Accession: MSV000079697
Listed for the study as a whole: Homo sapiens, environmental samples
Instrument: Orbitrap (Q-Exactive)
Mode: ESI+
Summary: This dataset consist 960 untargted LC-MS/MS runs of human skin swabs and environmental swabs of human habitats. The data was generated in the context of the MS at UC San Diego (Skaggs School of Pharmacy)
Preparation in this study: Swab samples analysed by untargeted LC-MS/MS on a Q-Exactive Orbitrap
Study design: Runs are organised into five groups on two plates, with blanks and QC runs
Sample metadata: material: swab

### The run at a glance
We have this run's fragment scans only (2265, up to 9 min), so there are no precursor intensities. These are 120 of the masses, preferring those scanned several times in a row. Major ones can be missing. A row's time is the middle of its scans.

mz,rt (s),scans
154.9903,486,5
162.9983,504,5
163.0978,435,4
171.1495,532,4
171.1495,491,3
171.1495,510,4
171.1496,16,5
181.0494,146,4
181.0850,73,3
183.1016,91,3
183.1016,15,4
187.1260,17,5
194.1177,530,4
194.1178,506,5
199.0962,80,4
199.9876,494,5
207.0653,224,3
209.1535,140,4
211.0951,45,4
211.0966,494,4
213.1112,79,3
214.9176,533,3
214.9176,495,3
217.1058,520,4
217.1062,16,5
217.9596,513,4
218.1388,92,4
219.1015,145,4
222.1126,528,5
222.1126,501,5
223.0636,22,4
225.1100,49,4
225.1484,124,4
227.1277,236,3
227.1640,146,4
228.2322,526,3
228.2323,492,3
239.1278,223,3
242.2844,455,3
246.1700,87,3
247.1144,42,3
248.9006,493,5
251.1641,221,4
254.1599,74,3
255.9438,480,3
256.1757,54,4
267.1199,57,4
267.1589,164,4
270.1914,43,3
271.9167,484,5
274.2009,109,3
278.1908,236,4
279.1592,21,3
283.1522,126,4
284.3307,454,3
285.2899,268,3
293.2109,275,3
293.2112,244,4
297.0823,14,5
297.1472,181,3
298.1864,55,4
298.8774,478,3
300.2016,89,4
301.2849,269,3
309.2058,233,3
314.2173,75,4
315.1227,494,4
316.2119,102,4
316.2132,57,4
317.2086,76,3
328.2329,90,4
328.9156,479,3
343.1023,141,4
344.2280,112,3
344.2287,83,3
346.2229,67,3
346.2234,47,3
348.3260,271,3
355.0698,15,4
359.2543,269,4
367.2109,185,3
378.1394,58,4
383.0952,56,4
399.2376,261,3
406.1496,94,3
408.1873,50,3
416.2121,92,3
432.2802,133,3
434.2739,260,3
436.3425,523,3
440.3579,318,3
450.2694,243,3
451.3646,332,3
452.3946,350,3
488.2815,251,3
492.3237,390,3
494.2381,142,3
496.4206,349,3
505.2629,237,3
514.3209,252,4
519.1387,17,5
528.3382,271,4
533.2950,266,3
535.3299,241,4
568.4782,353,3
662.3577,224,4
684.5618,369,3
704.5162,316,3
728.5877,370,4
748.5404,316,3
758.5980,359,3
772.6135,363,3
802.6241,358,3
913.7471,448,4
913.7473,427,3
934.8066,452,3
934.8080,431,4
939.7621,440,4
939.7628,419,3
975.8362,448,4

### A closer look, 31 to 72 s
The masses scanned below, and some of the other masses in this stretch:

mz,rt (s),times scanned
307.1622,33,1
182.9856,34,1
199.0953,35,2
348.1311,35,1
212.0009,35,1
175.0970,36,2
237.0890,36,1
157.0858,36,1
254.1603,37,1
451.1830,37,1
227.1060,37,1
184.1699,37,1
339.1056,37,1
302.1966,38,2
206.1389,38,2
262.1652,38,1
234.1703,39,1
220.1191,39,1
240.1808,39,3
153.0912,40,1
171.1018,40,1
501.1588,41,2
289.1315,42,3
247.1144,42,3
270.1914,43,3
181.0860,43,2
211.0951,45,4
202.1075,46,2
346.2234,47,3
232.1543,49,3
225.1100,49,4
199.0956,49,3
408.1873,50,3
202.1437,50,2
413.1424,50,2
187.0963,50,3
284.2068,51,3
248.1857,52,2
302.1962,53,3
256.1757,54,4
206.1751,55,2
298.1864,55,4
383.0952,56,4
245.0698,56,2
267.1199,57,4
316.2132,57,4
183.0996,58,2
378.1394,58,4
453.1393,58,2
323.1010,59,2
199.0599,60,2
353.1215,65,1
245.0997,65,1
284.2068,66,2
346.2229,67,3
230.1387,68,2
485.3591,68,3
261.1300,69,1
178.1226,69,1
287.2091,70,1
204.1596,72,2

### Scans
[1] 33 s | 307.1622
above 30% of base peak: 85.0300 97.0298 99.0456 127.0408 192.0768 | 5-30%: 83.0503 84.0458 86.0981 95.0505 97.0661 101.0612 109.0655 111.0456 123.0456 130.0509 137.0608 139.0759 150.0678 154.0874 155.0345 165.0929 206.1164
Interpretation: Small ions: 155.0345 C7H7O4+, 137.0608 C8H9O2+, 130.0509 C5H8NO3+, 109.0655 C7H9O+.

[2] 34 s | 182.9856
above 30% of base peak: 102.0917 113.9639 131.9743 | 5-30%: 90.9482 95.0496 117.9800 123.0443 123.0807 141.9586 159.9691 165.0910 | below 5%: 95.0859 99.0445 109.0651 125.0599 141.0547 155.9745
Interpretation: Likely iron adduct ion: FeC5H7N2O2+.

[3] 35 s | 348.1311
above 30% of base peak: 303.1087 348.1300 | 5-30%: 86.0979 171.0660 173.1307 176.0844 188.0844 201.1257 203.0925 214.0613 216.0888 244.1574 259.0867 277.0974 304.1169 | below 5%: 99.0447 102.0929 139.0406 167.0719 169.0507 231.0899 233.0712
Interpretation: Likely Kinetin Riboside, OCC1OC(n2cnc3c(NCc4ccco4)ncnc32)C(O)C1O or a close isomer (C15H17N5O5, [M+H]+).
Possible structures for C15H17N5O5 [M+H]+ (probability): Kinetin Riboside, OCC1OC(n2cnc3c(NCc4ccco4)ncnc32)C(O)C1O 47% | CC#Cc1nc(N)c2c(C(N)=O)cn(C3OC(CO)C(O)C3O)c2n1 6% | not listed 47%
Peaks: 99.0447 C5H7O2+ | 176.0844 C11H12O2+• | 188.0844 C12H12O2+• | 201.1257 C12H15N3+• | 214.0613 C11H8N3O2+ | 216.0888 C10H10N5O+ | 259.0867 C15H9N5+• | 277.0974 C15H11N5O+• | 303.1087 C14H15N4O4+ | 304.1169 C14H16N4O4+• | 348.1300 C15H18N5O5+ (precursor)

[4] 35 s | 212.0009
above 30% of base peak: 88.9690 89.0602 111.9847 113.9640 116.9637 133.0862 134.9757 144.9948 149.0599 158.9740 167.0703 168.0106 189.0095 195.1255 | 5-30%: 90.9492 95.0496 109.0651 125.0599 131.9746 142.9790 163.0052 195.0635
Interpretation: Likely iron adduct ion: FeC7H10NO3+. A better scan would help confirm this.

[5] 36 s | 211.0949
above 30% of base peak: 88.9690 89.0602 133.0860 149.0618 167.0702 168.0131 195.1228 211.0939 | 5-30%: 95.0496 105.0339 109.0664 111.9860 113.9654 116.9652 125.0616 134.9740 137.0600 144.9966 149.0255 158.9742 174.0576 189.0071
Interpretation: Ion formula probably C9H16NaO4+. A better scan would help confirm this.

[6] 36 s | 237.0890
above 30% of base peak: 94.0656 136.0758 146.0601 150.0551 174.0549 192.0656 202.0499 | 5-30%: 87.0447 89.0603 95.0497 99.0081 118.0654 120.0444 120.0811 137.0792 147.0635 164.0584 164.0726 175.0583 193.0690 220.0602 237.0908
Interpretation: Likely calcium adduct ion: CaC7H19NO5+.

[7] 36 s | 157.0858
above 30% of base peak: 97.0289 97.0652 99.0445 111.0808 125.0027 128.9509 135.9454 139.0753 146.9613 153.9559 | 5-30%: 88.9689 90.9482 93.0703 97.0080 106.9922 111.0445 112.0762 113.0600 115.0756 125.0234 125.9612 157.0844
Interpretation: Ion C8H13O3+, likely [M+H]+ of C8H12O3; structure open. Some main peaks are unassigned, so the spectrum may be mixed.

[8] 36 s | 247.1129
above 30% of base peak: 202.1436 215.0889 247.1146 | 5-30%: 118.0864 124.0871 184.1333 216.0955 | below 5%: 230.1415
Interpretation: Small ions: 118.0864 C5H12NO2+.

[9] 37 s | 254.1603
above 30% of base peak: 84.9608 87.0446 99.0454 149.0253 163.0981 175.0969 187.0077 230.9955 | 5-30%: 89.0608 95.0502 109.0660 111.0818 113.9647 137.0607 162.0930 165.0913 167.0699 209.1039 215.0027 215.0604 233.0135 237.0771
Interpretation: Ion formula C10H24NO6+; adduct and structure open. A better scan would help confirm this.

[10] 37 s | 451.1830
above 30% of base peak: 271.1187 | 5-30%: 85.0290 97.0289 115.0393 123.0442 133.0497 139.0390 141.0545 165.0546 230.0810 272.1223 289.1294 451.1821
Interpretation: Neutral losses: C6H12O6 to 271.1187. Small ions: 115.0393 C5H7O3+, 97.0289 C5H5O2+, 85.0290 C4H5O2+. Tentative formulas, best first: C20H27N4O8+, score 0.16.

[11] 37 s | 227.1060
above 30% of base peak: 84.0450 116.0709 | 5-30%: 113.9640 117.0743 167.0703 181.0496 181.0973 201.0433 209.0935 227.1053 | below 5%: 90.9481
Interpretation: Ion formula probably C15H15O2+. The call may need more than this one scan. Some main peaks are unassigned, so the spectrum may be mixed.

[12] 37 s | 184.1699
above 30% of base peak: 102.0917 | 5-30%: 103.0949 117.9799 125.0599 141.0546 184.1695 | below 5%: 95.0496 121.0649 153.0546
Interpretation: Ion C11H22NO+, likely [M+H]+ of C11H21NO; structure open.
Peaks: 95.0496 C6H7O+ | 102.0917 C5H12NO+ | 184.1695 C11H22NO+ (precursor)

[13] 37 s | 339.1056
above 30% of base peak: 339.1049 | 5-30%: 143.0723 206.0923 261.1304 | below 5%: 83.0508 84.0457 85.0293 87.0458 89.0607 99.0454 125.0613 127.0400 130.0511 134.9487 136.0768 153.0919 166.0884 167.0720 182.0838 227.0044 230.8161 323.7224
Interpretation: Ion formula C14H20NaO8+; adduct and structure open. A better scan would help confirm this.

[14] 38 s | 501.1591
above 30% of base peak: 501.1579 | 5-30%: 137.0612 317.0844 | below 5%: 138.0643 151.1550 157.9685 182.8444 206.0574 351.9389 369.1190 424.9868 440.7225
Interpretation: Ion C20H30NaO13+, likely [M+Na]+ of C20H30O13; structure open. Class: Organooxygen compounds. A better scan would help confirm this.
Peaks: 206.0574 C11H10O4+• | 317.0844 C11H18NaO9+ | 369.1190 C17H21O9+ | 501.1579 C20H30NaO13+ (precursor)

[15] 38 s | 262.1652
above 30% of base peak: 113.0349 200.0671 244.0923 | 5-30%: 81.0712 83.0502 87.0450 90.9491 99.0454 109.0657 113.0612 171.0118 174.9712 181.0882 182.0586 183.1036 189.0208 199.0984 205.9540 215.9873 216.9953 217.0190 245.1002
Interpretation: Ion formula C12H24NO5+; adduct and structure open. A better scan would help confirm this. Some main peaks are unassigned, so the spectrum may be mixed.

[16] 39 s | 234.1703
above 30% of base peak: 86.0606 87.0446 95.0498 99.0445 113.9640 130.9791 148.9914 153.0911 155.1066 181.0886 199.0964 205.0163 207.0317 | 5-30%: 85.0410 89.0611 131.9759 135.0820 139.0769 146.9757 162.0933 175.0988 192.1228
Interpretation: Ion formula probably C11H24NO4+. Some main peaks are unassigned, so the spectrum may be mixed.

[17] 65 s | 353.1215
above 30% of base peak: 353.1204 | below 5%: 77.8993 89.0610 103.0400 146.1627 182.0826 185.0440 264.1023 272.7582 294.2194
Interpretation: Ion formula probably C15H22NaO8+. A better scan would help confirm this.

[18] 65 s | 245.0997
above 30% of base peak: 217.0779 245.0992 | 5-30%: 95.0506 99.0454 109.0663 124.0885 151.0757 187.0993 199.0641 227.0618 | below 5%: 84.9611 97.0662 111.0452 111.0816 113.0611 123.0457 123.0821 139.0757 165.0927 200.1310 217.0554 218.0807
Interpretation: Ion formula probably C9H18NaO6+. Another ion of the same compound would help confirm this.

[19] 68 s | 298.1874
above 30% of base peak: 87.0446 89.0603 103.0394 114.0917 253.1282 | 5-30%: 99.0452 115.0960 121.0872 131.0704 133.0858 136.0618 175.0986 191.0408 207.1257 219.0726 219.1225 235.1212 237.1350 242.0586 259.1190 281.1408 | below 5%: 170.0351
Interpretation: Ion formula probably C12H28NO7+. A better scan would help confirm this.
Peaks: 87.0446 C4H7O2+ | 89.0603 C4H9O2+ | 99.0452 C5H7O2+ | 103.0394 C4H7O3+ | 131.0704 C6H11O3+ | 207.1257 C12H17NO2+• | 219.1225 C10H19O5+ | 253.1282 C10H21O7+

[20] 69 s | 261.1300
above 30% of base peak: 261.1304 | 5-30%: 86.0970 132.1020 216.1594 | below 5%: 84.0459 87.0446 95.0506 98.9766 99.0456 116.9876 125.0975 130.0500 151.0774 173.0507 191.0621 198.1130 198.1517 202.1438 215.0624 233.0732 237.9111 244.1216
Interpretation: Unassigned.

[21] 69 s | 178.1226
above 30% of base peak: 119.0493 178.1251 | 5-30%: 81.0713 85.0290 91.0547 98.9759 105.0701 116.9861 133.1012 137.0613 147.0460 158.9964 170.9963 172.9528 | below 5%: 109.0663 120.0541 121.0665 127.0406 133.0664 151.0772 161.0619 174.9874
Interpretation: Neutral losses: C3H9N to 119.0493. Small ions: 105.0701 C8H9+, 91.0547 C7H7+. Often a marker: 91.0547 (benzyl or tropylium); isomers are possible.

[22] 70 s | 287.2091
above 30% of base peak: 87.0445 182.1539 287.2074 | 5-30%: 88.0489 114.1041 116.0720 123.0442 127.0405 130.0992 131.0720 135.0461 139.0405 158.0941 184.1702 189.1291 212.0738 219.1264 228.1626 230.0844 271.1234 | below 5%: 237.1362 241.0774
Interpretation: Small ions: 87.0445 C4H7O2+.

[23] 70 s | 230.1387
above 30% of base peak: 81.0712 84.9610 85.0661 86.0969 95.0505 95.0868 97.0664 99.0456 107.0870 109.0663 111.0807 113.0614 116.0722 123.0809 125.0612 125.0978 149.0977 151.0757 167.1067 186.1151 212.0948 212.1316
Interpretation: Ion formula C11H20NO4+; adduct and structure open. A better scan would help confirm this.

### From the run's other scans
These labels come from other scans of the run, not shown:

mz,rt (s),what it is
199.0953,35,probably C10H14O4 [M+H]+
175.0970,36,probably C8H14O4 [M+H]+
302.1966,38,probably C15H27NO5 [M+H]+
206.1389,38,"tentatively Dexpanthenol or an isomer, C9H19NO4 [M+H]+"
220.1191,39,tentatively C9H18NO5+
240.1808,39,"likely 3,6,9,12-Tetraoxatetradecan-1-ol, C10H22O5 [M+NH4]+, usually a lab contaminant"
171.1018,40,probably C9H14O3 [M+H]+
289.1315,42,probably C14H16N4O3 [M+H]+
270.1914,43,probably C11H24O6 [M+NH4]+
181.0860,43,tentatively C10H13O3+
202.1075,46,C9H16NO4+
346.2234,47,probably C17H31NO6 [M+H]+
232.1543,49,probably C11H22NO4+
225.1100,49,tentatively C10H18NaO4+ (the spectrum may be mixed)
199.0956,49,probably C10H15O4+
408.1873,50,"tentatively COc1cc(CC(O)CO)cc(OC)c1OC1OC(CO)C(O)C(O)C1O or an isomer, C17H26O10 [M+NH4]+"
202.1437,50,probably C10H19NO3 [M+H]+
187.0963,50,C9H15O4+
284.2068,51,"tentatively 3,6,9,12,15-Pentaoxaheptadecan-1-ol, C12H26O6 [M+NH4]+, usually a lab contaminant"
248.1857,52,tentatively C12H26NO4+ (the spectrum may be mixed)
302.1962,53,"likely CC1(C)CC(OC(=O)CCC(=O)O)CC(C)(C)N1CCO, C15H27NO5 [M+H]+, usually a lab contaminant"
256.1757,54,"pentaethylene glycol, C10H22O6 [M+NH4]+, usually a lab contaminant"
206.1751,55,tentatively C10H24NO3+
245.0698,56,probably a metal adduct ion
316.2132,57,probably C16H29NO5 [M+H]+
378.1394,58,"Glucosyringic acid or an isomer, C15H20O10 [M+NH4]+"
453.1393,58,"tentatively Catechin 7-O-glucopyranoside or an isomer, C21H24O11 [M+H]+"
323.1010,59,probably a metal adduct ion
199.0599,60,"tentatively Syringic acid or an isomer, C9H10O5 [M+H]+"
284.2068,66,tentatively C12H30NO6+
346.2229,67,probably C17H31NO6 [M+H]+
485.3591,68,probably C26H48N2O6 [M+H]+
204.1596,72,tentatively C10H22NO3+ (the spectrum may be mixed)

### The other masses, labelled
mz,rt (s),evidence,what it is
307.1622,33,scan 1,unlabelled
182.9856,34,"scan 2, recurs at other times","probably an iron adduct ion (perhaps background, or a peak's tail)"
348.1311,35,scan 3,"likely Kinetin Riboside or an isomer, C15H17N5O5 [M+H]+"
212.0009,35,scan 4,probably an iron adduct ion
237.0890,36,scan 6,probably a calcium adduct ion
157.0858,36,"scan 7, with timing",probably [M+H-H2O]+ of the molecule that gives 175.0970 (C8H14O4)
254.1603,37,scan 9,probably C10H24NO6+
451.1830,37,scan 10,unlabelled
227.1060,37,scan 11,tentatively C15H15O2+ (the spectrum may be mixed)
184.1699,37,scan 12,probably C11H21NO [M+H]+
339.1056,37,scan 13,probably C14H20NaO8+
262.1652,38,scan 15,probably C12H24NO5+ (the spectrum may be mixed)
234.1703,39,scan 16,tentatively C11H24NO4+ (the spectrum may be mixed)
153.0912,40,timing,probably [M+H-H2O]+ of the molecule that gives 171.1018 (C9H14O3)
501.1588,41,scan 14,probably C20H30O13 [M+Na]+
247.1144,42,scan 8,unlabelled
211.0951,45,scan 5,tentatively C9H16NaO4+
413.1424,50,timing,probably [M+Na]+ of the molecule that gives 408.1873 (tentatively COc1cc(CC(O)CO)cc(OC)c1OC1OC(CO)C(O)C(O)C1O or an isomer)
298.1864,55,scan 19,tentatively C12H28NO7+
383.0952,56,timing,probably [M+Na]+ of the molecule that gives 378.1394 (Glucosyringic acid or an isomer)
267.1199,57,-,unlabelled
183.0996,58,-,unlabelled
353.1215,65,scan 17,tentatively C15H22NaO8+
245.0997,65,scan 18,tentatively C9H18NaO6+
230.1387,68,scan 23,probably C11H20NO4+
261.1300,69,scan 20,unlabelled
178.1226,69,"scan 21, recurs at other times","unlabelled (perhaps background, or a peak's tail)"
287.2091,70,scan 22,unlabelled

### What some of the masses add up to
- At 36 s, 2 masses probably come from one molecule, C8H14O4: 175.0970 [M+H]+ and 157.0858 [M+H-H2O]+.
- At 40 s, 2 masses probably come from one molecule, C9H14O3: 171.1018 [M+H]+ and 153.0912 [M+H-H2O]+.
- At 50 s, 2 masses probably come from one molecule, tentatively COc1cc(CC(O)CO)cc(OC)c1OC1OC(CO)C(O)C(O)C1O or an isomer (C17H26O10): 408.1873 [M+NH4]+ and 413.1424 [M+Na]+.
- At 58 s, 2 masses probably come from one molecule, Glucosyringic acid or an isomer (C15H20O10): 378.1394 [M+NH4]+ and 383.0952 [M+Na]+.